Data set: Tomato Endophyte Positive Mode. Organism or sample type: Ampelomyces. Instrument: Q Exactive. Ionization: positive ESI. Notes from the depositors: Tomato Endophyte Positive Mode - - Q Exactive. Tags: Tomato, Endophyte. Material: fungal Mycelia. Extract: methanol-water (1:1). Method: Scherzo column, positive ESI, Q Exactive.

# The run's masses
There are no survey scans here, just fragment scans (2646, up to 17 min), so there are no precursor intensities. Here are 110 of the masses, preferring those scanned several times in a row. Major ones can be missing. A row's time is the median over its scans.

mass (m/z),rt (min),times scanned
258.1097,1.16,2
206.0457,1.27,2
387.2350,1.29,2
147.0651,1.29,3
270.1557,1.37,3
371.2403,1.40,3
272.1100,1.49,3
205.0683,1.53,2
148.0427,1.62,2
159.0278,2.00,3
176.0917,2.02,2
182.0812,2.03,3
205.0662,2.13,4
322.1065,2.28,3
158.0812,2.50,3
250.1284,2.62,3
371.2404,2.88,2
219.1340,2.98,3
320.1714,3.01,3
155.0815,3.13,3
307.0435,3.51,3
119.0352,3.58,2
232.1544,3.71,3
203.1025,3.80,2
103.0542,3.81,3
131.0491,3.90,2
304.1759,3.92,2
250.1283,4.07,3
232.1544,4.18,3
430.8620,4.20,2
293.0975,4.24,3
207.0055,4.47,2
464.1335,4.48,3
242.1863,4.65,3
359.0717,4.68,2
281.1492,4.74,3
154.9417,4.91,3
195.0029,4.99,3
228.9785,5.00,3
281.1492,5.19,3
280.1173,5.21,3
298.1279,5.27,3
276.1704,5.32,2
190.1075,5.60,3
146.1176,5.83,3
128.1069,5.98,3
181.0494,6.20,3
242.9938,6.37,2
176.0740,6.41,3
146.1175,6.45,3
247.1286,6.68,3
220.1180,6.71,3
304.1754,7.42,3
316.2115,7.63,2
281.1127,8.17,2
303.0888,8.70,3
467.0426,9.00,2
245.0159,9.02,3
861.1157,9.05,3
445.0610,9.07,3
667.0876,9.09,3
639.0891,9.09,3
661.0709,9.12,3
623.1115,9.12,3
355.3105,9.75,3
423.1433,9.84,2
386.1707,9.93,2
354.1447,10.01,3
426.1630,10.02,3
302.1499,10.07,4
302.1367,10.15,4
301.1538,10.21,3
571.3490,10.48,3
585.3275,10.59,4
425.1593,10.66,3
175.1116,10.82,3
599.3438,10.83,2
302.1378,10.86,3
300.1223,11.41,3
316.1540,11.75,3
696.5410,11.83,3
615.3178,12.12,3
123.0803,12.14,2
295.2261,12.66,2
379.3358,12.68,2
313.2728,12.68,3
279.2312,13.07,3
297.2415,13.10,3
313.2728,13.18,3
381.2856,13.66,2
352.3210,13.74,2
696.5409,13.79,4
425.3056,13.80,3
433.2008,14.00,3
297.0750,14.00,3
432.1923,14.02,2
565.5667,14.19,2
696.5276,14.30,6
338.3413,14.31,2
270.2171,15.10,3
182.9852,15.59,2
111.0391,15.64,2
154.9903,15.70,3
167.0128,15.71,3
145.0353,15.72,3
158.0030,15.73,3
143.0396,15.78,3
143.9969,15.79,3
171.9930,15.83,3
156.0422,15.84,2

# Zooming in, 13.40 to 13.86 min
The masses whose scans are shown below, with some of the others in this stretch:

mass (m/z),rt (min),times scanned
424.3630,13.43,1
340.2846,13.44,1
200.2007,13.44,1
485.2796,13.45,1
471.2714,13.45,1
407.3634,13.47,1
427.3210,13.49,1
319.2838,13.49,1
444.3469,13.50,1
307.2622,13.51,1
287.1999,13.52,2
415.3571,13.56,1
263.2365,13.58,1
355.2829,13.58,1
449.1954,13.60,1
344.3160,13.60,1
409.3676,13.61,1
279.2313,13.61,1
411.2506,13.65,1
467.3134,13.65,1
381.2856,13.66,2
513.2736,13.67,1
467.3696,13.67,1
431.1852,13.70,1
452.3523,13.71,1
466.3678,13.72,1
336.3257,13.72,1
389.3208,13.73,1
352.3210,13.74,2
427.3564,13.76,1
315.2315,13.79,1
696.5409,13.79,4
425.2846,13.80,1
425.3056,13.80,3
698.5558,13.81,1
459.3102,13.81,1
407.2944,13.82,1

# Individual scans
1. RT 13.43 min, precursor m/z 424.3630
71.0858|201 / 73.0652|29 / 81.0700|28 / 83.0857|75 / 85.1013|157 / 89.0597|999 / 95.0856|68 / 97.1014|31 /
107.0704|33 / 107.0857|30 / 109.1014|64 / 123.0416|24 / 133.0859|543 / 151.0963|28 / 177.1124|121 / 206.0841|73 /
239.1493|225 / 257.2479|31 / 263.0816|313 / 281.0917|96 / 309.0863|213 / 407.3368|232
[M+NH4]+ of C22H46O6; probably Laureth-5, CCCCCCCCCCCCOCCOCCOCCOCCOCCO or a near isomer. Likely class: Organooxygen compounds.
Peaks:
m/z 407.3368 C22H47O6+ (NH3 lost)
m/z 239.1493 C10H23O6+
m/z 109.1014 C8H13+
m/z 95.0856 C7H11+
m/z 85.1013 C6H13+
m/z 83.0857 C6H11+
m/z 71.0858 C5H11+

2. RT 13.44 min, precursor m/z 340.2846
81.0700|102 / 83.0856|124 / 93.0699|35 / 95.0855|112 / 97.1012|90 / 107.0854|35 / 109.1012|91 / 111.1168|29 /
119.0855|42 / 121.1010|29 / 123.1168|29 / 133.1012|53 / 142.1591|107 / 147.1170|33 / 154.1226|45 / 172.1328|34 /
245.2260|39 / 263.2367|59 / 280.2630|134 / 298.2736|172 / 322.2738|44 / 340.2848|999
Ion formula C20H38NO3+; adduct and structure open.
Peaks:
m/z 340.2848 precursor
m/z 322.2738 C20H36NO2+ (H2O lost)
m/z 298.2736 C18H36NO2+ (C2H2O lost)
m/z 280.2630 C18H34NO+ (C2H4O2 lost)
m/z 263.2367 C18H31O+ (C2H7NO2 lost)
m/z 245.2260 C18H29+
m/z 172.1328 C9H18NO2+
m/z 154.1226 C9H16NO+
m/z 147.1170 C11H15+
m/z 142.1591 C9H20N+
m/z 133.1012 C10H13+
m/z 123.1168 C9H15+
m/z 121.1010 C9H13+
m/z 119.0855 C9H11+
m/z 111.1168 C8H15+
m/z 109.1012 C8H13+
m/z 107.0854 C8H11+
m/z 97.1012 C7H13+
m/z 95.0855 C7H11+
m/z 93.0699 C7H9+
m/z 83.0856 C6H11+
m/z 81.0700 C6H9+

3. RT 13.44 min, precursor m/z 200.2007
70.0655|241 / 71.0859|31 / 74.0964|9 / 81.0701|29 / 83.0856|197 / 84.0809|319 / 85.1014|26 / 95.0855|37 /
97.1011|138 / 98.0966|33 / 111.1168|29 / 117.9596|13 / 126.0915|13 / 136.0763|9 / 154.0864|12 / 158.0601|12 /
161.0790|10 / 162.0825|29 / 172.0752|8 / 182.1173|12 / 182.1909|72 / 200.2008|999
C12H26NO+; most likely C12H25NO as [M+H]+. No structure assigned.
Peaks:
m/z 200.2008 precursor
m/z 182.1909 C12H24N+ (H2O lost)
m/z 111.1168 C8H15+ (C4H11NO lost)
m/z 98.0966 C6H12N+
m/z 97.1011 C7H13+
m/z 95.0855 C7H11+
m/z 85.1014 C6H13+
m/z 84.0809 C5H10N+
m/z 83.0856 C6H11+
m/z 81.0701 C6H9+
m/z 71.0859 C5H11+
m/z 70.0655 C4H8N+

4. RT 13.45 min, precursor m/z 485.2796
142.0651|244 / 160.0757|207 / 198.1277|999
Ion formula C31H37N2O3+; adduct and structure open.
Peaks:
m/z 198.1277 C14H16N+
m/z 160.0757 C10H10NO+
m/z 142.0651 C10H8N+

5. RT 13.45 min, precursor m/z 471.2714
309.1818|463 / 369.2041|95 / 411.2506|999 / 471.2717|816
Ion formula C26H40NaO6+; adduct and structure open.
Peaks:
m/z 471.2717 precursor
m/z 411.2506 C24H36NaO4+ (C2H4O2 lost)
m/z 369.2041 C21H30NaO4+
m/z 309.1818 C19H26NaO2+
Ranked candidates for C26H40O6 [M+Na]+:
CC(=O)OC1CC2CC(O)CCC2(C)C2CC(=O)C3(C)C(C(C)CCC(=O)O)CCC3C12 (0.11)
CCC(C)C(=O)OC1CC(C)CC2C=CC(C)C(CCC3CC(OC(C)=O)CC(=O)O3)C21 (in silico) (0.07)
something else (0.82)

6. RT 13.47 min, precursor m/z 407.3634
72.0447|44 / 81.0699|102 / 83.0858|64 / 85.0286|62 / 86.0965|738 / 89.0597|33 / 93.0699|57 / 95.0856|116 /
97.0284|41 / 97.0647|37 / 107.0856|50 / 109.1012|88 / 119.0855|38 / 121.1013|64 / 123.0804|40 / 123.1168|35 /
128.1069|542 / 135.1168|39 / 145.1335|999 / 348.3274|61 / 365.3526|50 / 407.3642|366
C25H47N2O2+; most likely C25H46N2O2 as [M+H]+. No structure assigned.
Peaks:
m/z 407.3642 precursor
m/z 365.3526 C23H45N2O+ (C2H2O lost)
m/z 348.3274 C23H42NO+ (C2H5NO lost)
m/z 145.1335 C7H17N2O+
m/z 128.1069 C7H14NO+
m/z 121.1013 C9H13+
m/z 109.1012 C8H13+
m/z 107.0856 C8H11+
m/z 97.0284 C5H5O2+
m/z 95.0856 C7H11+
m/z 93.0699 C7H9+
m/z 86.0965 C5H12N+
m/z 85.0286 C4H5O2+
m/z 83.0858 C6H11+
m/z 81.0699 C6H9+
m/z 72.0447 C3H6NO+

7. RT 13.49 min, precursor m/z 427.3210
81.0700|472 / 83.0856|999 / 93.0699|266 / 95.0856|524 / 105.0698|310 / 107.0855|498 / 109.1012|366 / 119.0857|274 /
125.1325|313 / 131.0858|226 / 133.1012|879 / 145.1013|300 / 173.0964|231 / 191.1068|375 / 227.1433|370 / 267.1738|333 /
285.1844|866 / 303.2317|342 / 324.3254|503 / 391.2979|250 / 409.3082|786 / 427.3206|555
Ion formula C28H43O3+; adduct and structure open.
Peaks:
m/z 427.3206 precursor
m/z 391.2979 C28H39O+ (2 H2O lost)
m/z 303.2317 C20H31O2+
m/z 285.1844 C19H25O2+
m/z 267.1738 C19H23O+
m/z 227.1433 C16H19O+
m/z 191.1068 C12H15O2+
m/z 173.0964 C12H13O+
m/z 145.1013 C11H13+
m/z 133.1012 C10H13+
m/z 131.0858 C10H11+
m/z 125.1325 C9H17+
m/z 119.0857 C9H11+
m/z 109.1012 C8H13+
m/z 107.0855 C8H11+
m/z 105.0698 C8H9+
m/z 95.0856 C7H11+
m/z 93.0699 C7H9+
m/z 83.0856 C6H11+
m/z 81.0700 C6H9+

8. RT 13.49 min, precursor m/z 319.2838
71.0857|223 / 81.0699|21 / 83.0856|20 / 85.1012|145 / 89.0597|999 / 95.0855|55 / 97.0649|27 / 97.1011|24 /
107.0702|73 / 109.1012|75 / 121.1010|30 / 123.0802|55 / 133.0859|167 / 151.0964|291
Formula C18H38O4, ion [M+H]+. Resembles Triethylene Glycol Monododecyl Ether (CCCCCCCCCCCCOCCOCCOCCO) but not peak for peak; possibly an isomer. Chain isomers are possible.
Peaks:
m/z 151.0964 C6H15O4+
m/z 107.0702 C4H11O3+
m/z 97.1011 C7H13+
m/z 85.1012 C6H13+
m/z 71.0857 C5H11+

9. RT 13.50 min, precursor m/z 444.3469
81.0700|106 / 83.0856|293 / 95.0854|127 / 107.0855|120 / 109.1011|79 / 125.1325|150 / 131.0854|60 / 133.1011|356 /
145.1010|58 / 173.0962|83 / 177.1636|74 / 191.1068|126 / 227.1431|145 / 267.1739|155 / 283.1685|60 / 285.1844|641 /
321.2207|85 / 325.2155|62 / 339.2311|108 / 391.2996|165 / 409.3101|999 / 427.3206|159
Ion formula C28H46NO3+; adduct and structure open.
Peaks:
m/z 427.3206 C28H43O3+ (NH3 lost)
m/z 409.3101 C28H41O2+ (H2O + NH3 lost)
m/z 391.2996 C28H39O+ (2 H2O + NH3 lost)
m/z 285.1844 C19H25O2+
m/z 227.1431 C16H19O+
m/z 191.1068 C12H15O2+
m/z 177.1636 C13H21+
m/z 173.0962 C12H13O+
m/z 145.1010 C11H13+
m/z 133.1011 C10H13+
m/z 131.0854 C10H11+
m/z 125.1325 C9H17+
m/z 109.1011 C8H13+
m/z 107.0855 C8H11+
m/z 95.0854 C7H11+
m/z 83.0856 C6H11+
m/z 81.0700 C6H9+

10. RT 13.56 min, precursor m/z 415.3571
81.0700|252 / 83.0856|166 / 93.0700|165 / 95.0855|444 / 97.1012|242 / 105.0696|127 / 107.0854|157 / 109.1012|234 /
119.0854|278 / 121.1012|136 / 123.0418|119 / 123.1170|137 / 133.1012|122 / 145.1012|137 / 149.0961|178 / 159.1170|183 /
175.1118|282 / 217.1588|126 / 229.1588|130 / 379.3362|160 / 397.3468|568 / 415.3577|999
C28H47O2+; most likely C28H46O2 as [M+H]+. No structure assigned. Likely class: Steroids and steroid derivatives.
Peaks:
m/z 415.3577 precursor
m/z 397.3468 C28H45O+ (H2O lost)
m/z 379.3362 C28H43+ (2 H2O lost)
m/z 229.1588 C16H21O+
m/z 217.1588 C15H21O+
m/z 175.1118 C12H15O+
m/z 159.1170 C12H15+
m/z 149.0961 C10H13O+
m/z 145.1012 C11H13+
m/z 133.1012 C10H13+
m/z 123.1170 C9H15+
m/z 121.1012 C9H13+
m/z 119.0854 C9H11+
m/z 109.1012 C8H13+
m/z 107.0854 C8H11+
m/z 105.0696 C8H9+
m/z 97.1012 C7H13+
m/z 95.0855 C7H11+
m/z 93.0700 C7H9+
m/z 83.0856 C6H11+
m/z 81.0700 C6H9+
Ranked candidates for C28H46O2 [M+H]+:
CC(C)C(C)CCC(C)C1CCC2C3C(C=O)=C4CC(O)CCC4(C)C3CCC12C (0.15)
7-Ketocampesterol, CC(C)C(C)CCC(C)C1CCC2C3C(=O)C=C4CC(O)CCC4(C)C3CCC12C (0.06)
CCC(CCCC1CCC2C3C(=O)C=C4CC(O)CCC4(C)C3CCC12C)C(C)C (0.05)
CC(C)CCCC(C)C1CCC2C3C(=O)C=C4C(C)(C)OCCC4(C)C3CCC12C (0.04)
something else (0.70)

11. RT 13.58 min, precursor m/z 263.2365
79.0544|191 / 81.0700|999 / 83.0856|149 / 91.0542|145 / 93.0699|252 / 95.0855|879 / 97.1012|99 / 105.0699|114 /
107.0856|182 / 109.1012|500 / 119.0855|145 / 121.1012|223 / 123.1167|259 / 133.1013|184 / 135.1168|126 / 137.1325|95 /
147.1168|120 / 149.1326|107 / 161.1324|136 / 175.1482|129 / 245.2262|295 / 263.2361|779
Ion formula C18H31O+; adduct and structure open. Likely class: Fatty Acyls.
Peaks:
m/z 263.2361 precursor
m/z 245.2262 C18H29+ (H2O lost)
m/z 175.1482 C13H19+ (C5H12O lost)
m/z 161.1324 C12H17+
m/z 149.1326 C11H17+
m/z 147.1168 C11H15+
m/z 137.1325 C10H17+
m/z 135.1168 C10H15+
m/z 133.1013 C10H13+
m/z 123.1167 C9H15+
m/z 121.1012 C9H13+
m/z 119.0855 C9H11+
m/z 109.1012 C8H13+
m/z 107.0856 C8H11+
m/z 105.0699 C8H9+
m/z 97.1012 C7H13+
m/z 95.0855 C7H11+
m/z 93.0699 C7H9+
m/z 91.0542 C7H7+
m/z 83.0856 C6H11+
m/z 81.0700 C6H9+
m/z 79.0544 C6H7+

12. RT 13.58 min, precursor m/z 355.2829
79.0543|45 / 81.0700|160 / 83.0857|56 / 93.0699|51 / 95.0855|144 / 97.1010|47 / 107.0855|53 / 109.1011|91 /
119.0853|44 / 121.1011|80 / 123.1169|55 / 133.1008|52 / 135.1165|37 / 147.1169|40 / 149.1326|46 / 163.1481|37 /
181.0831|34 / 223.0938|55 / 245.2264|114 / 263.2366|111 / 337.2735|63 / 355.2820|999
Level 3: C21H38O4 | [M+H]+ | MG 18:2 or isomer. Class: monoacylglycerol.
Peaks:
m/z 355.2820 precursor
m/z 337.2735 C21H37O3+ (H2O lost)
m/z 263.2366 C18H31O+ (C3H8O3 lost)
m/z 245.2264 C18H29+
m/z 163.1481 C12H19+
m/z 149.1326 C11H17+
m/z 147.1169 C11H15+
m/z 135.1165 C10H15+
m/z 133.1008 C10H13+
m/z 123.1169 C9H15+
m/z 121.1011 C9H13+
m/z 119.0853 C9H11+
m/z 109.1011 C8H13+
m/z 107.0855 C8H11+
m/z 97.1010 C7H13+
m/z 95.0855 C7H11+
m/z 93.0699 C7H9+
m/z 83.0857 C6H11+
m/z 81.0700 C6H9+
m/z 79.0543 C6H7+

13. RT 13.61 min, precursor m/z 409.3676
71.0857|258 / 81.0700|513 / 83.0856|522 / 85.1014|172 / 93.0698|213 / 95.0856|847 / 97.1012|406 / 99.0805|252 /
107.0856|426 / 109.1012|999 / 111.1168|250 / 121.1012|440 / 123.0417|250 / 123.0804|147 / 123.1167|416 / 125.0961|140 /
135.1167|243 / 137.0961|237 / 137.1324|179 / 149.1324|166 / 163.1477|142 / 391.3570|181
Ion formula C26H49O3+; adduct and structure open.
Peaks:
m/z 391.3570 C26H47O2+ (H2O lost)
m/z 163.1477 C12H19+
m/z 149.1324 C11H17+
m/z 137.1324 C10H17+
m/z 137.0961 C9H13O+
m/z 135.1167 C10H15+
m/z 125.0961 C8H13O+
m/z 123.1167 C9H15+
m/z 123.0804 C8H11O+
m/z 121.1012 C9H13+
m/z 111.1168 C8H15+
m/z 109.1012 C8H13+
m/z 107.0856 C8H11+
m/z 99.0805 C6H11O+
m/z 97.1012 C7H13+
m/z 95.0856 C7H11+
m/z 93.0698 C7H9+
m/z 85.1014 C6H13+
m/z 83.0856 C6H11+
m/z 81.0700 C6H9+
m/z 71.0857 C5H11+

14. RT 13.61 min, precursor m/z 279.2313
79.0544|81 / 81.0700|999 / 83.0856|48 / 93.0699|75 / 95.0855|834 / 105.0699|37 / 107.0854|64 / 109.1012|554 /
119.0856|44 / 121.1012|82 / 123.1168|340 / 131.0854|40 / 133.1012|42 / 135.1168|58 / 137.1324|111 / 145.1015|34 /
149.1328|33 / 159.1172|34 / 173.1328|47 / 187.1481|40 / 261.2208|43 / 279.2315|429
FA 18:3, C18H30O2, [M+H]+ (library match). Double-bond position and branching are not determined.
Peaks:
m/z 279.2315 precursor
m/z 261.2208 C18H29O+ (H2O lost)
m/z 149.1328 C11H17+
m/z 145.1015 C11H13+
m/z 137.1324 C10H17+
m/z 135.1168 C10H15+
m/z 133.1012 C10H13+
m/z 131.0854 C10H11+
m/z 123.1168 C9H15+
m/z 121.1012 C9H13+
m/z 119.0856 C9H11+
m/z 109.1012 C8H13+
m/z 107.0854 C8H11+
m/z 105.0699 C8H9+
m/z 95.0855 C7H11+
m/z 93.0699 C7H9+
m/z 83.0856 C6H11+
m/z 81.0700 C6H9+
m/z 79.0544 C6H7+

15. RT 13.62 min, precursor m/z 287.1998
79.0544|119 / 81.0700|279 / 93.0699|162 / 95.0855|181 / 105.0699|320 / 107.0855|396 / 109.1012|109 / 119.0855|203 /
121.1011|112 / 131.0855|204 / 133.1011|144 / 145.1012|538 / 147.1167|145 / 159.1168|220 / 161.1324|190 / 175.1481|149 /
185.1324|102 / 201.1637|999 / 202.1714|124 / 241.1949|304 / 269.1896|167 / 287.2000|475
Ion formula C19H27O2+; adduct and structure open.
Peaks:
m/z 287.2000 precursor
m/z 269.1896 C19H25O+ (H2O lost)
m/z 241.1949 C18H25+ (CH2O2 lost)
m/z 202.1714 C15H22+•
m/z 201.1637 C15H21+ (C4H6O2 lost)
m/z 185.1324 C14H17+
m/z 175.1481 C13H19+
m/z 161.1324 C12H17+
m/z 159.1168 C12H15+
m/z 147.1167 C11H15+
m/z 145.1012 C11H13+
m/z 133.1011 C10H13+
m/z 131.0855 C10H11+
m/z 121.1011 C9H13+
m/z 119.0855 C9H11+
m/z 109.1012 C8H13+
m/z 107.0855 C8H11+
m/z 105.0699 C8H9+
m/z 95.0855 C7H11+
m/z 93.0699 C7H9+
m/z 81.0700 C6H9+
m/z 79.0544 C6H7+

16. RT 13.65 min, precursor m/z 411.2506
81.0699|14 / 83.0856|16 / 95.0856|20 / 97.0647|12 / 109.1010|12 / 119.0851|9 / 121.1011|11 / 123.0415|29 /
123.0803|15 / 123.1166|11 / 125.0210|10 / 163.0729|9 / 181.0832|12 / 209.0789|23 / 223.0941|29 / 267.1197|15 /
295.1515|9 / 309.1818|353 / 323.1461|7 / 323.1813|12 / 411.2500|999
C24H36NaO4+; most likely C24H36O4 as [M+Na]+. No structure assigned.
Peaks:
m/z 411.2500 precursor
m/z 309.1818 C19H26NaO2+
m/z 223.0941 C10H16NaO4+
m/z 209.0789 C9H14NaO4+
m/z 123.0803 C8H11O+
m/z 123.0415 C5H8NaO2+
m/z 95.0856 C7H11+
m/z 83.0856 C6H11+
Ranked candidates for C24H36O4 [M+Na]+:
CCC(C)C(=O)OC1CC(C)C=C2C=CC(C)C(CCC3CCCC(=O)O3)C21 (0.29)
CC(C)CC(=O)OC1CC=C(C2(C)CCCC(C)(C)C2)C2CC3C(=O)OC3C12 (0.11)
CCC(C)C(=O)OC1CCC=C2C=CC(C)C(CCC3CC(C)CC(=O)O3)C21 (0.09)
C=C1CC(O)CC(CCC2C(C)C=CC3=CCCC(OC(=O)C(C)CC)C32)O1 (0.05)
something else (0.46)

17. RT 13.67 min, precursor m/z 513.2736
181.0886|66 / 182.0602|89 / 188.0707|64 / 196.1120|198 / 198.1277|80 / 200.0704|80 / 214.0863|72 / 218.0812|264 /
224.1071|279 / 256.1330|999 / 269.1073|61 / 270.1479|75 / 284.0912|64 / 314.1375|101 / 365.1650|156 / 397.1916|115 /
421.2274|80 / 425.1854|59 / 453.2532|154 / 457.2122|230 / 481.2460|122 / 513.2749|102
Losses from the precursor: C4H8 to 457.2122, C2H4O2 to 453.2532. Candidate ion formulas, none certain: C24H41N4O6S+ 0.20; C32H37N2O4+ 0.09.

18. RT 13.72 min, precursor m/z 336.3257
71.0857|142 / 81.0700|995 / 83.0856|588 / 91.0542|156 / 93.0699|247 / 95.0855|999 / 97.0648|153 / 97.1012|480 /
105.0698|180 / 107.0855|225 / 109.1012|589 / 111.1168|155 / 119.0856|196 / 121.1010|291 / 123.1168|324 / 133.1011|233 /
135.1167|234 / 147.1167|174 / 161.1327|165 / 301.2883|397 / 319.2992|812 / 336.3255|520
C22H42NO+; most likely C22H41NO as [M+H]+. No structure assigned.
Peaks:
m/z 336.3255 precursor
m/z 319.2992 C22H39O+ (NH3 lost)
m/z 301.2883 C22H37+ (H2O + NH3 lost)
m/z 161.1327 C12H17+
m/z 147.1167 C11H15+
m/z 135.1167 C10H15+
m/z 133.1011 C10H13+
m/z 123.1168 C9H15+
m/z 121.1010 C9H13+
m/z 119.0856 C9H11+
m/z 111.1168 C8H15+
m/z 109.1012 C8H13+
m/z 107.0855 C8H11+
m/z 105.0698 C8H9+
m/z 97.1012 C7H13+
m/z 97.0648 C6H9O+
m/z 95.0855 C7H11+
m/z 93.0699 C7H9+
m/z 91.0542 C7H7+
m/z 83.0856 C6H11+
m/z 81.0700 C6H9+
m/z 71.0857 C5H11+

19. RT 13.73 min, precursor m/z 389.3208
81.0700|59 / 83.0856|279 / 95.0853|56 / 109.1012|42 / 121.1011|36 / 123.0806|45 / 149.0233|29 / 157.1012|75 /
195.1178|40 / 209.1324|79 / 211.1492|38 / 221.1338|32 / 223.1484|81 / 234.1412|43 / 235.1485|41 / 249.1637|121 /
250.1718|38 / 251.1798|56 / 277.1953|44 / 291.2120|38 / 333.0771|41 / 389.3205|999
Ion formula probably C29H41+.
Peaks:
m/z 389.3205 precursor
m/z 291.2120 C22H27+ (C7H14 lost)
m/z 277.1953 C21H25+
m/z 251.1798 C19H23+
m/z 250.1718 C19H22+•
m/z 249.1637 C19H21+
m/z 235.1485 C18H19+
m/z 234.1412 C18H18+•
m/z 223.1484 C17H19+
m/z 209.1324 C16H17+
m/z 195.1178 C15H15+
m/z 157.1012 C12H13+
m/z 121.1011 C9H13+
m/z 109.1012 C8H13+
m/z 95.0853 C7H11+
m/z 83.0856 C6H11+
m/z 81.0700 C6H9+

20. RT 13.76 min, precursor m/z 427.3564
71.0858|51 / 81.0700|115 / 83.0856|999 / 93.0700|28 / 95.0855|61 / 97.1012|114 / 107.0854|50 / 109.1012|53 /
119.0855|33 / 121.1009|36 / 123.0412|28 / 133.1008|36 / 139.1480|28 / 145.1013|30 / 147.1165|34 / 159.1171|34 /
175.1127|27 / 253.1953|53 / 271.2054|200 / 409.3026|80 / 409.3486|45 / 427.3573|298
Ion formula C29H47O2+; adduct and structure open. Likely class: Steroids and steroid derivatives.
Peaks:
m/z 427.3573 precursor
m/z 271.2054 C19H27O+
m/z 253.1953 C19H25+
m/z 109.1012 C8H13+
m/z 107.0854 C8H11+
m/z 97.1012 C7H13+
m/z 95.0855 C7H11+
m/z 83.0856 C6H11+
m/z 81.0700 C6H9+
m/z 71.0858 C5H11+

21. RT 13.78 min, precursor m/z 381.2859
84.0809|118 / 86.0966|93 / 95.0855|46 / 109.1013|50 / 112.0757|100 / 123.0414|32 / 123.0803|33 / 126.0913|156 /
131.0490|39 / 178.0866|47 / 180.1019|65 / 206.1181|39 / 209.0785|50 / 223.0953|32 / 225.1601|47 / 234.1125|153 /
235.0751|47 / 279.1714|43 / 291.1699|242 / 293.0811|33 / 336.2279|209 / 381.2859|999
Ion formula probably C20H37N4O3+. This scan alone may not settle the call.
Peaks:
m/z 381.2859 precursor
m/z 336.2279 C18H30N3O3+ (C2H7N lost)
m/z 279.1714 C15H23N2O3+
m/z 225.1601 C12H21N2O2+
m/z 223.0953 C10H13N3O3+•
m/z 206.1181 C12H16NO2+
m/z 180.1019 C10H14NO2+
m/z 178.0866 C10H12NO2+
m/z 131.0490 C9H7O+
m/z 126.0913 C7H12NO+
m/z 123.0803 C8H11O+
m/z 112.0757 C6H10NO+
m/z 109.1013 C8H13+
m/z 95.0855 C7H11+
m/z 86.0966 C5H12N+
m/z 84.0809 C5H10N+
Ranked candidates for C20H36N4O3 [M+H]+:
CCCCN1C(=O)C(CC(=O)NCCCN(C)C)CC(C(=O)N(C)C)=C1C (0.25)
something else (0.75)

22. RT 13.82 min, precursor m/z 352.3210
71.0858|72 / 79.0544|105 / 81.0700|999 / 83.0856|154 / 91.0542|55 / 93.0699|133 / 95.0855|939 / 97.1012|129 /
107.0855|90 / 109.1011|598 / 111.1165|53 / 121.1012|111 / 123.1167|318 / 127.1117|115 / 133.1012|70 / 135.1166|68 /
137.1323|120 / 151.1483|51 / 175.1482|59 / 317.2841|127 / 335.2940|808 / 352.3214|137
Tentatively the lipid FA 22:3 (C22H38O2, [M+NH4]+).
Peaks:
m/z 352.3214 precursor
m/z 335.2940 C22H39O2+ (NH3 lost)
m/z 317.2841 C22H37O+ (H2O + NH3 lost)
m/z 175.1482 C13H19+
m/z 151.1483 C11H19+
m/z 137.1323 C10H17+
m/z 135.1166 C10H15+
m/z 133.1012 C10H13+
m/z 127.1117 C8H15O+
m/z 123.1167 C9H15+
m/z 121.1012 C9H13+
m/z 111.1165 C8H15+
m/z 109.1011 C8H13+
m/z 107.0855 C8H11+
m/z 97.1012 C7H13+
m/z 95.0855 C7H11+
m/z 93.0699 C7H9+
m/z 91.0542 C7H7+
m/z 83.0856 C6H11+
m/z 81.0700 C6H9+
m/z 79.0544 C6H7+
m/z 71.0858 C5H11+

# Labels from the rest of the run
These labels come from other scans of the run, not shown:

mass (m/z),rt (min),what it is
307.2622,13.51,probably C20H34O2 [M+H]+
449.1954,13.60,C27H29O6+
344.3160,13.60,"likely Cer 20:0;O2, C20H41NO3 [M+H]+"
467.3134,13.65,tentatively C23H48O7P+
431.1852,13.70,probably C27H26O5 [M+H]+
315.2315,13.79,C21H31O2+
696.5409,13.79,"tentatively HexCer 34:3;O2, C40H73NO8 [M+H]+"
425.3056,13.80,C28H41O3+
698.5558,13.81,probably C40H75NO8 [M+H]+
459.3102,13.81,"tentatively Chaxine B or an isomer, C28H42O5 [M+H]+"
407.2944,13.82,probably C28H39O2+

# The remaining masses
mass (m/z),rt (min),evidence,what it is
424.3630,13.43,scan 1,"likely Laureth-5 or an isomer, C22H46O6 [M+NH4]+, usually a lab contaminant"
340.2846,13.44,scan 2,C20H38NO3+
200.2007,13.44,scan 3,probably C12H25NO [M+H]+
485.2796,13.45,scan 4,C31H37N2O3+
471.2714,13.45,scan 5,C26H40NaO6+
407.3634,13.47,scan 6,probably C25H46N2O2 [M+H]+
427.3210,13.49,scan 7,C28H43O3+
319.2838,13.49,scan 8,"tentatively Triethylene Glycol Monododecyl Ether or an isomer, C18H38O4 [M+H]+, usually a lab contaminant"
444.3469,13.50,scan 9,C28H46NO3+
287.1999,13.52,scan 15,C19H27O2+
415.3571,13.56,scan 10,probably C28H46O2 [M+H]+
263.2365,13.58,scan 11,C18H31O+
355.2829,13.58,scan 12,"tentatively MG 18:2 or an isomer, C21H38O4 [M+H]+"
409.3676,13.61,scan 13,C26H49O3+
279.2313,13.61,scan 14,"putatively FA 18:3, C18H30O2 [M+H]+"
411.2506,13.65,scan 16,probably C24H36O4 [M+Na]+
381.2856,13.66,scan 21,tentatively C20H37N4O3+
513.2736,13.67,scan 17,not assigned
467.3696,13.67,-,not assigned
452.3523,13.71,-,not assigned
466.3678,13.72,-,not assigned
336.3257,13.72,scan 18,probably C22H41NO [M+H]+
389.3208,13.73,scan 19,tentatively C29H41+
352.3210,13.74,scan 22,"tentatively FA 22:3, C22H38O2 [M+NH4]+"
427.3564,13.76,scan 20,C29H47O2+
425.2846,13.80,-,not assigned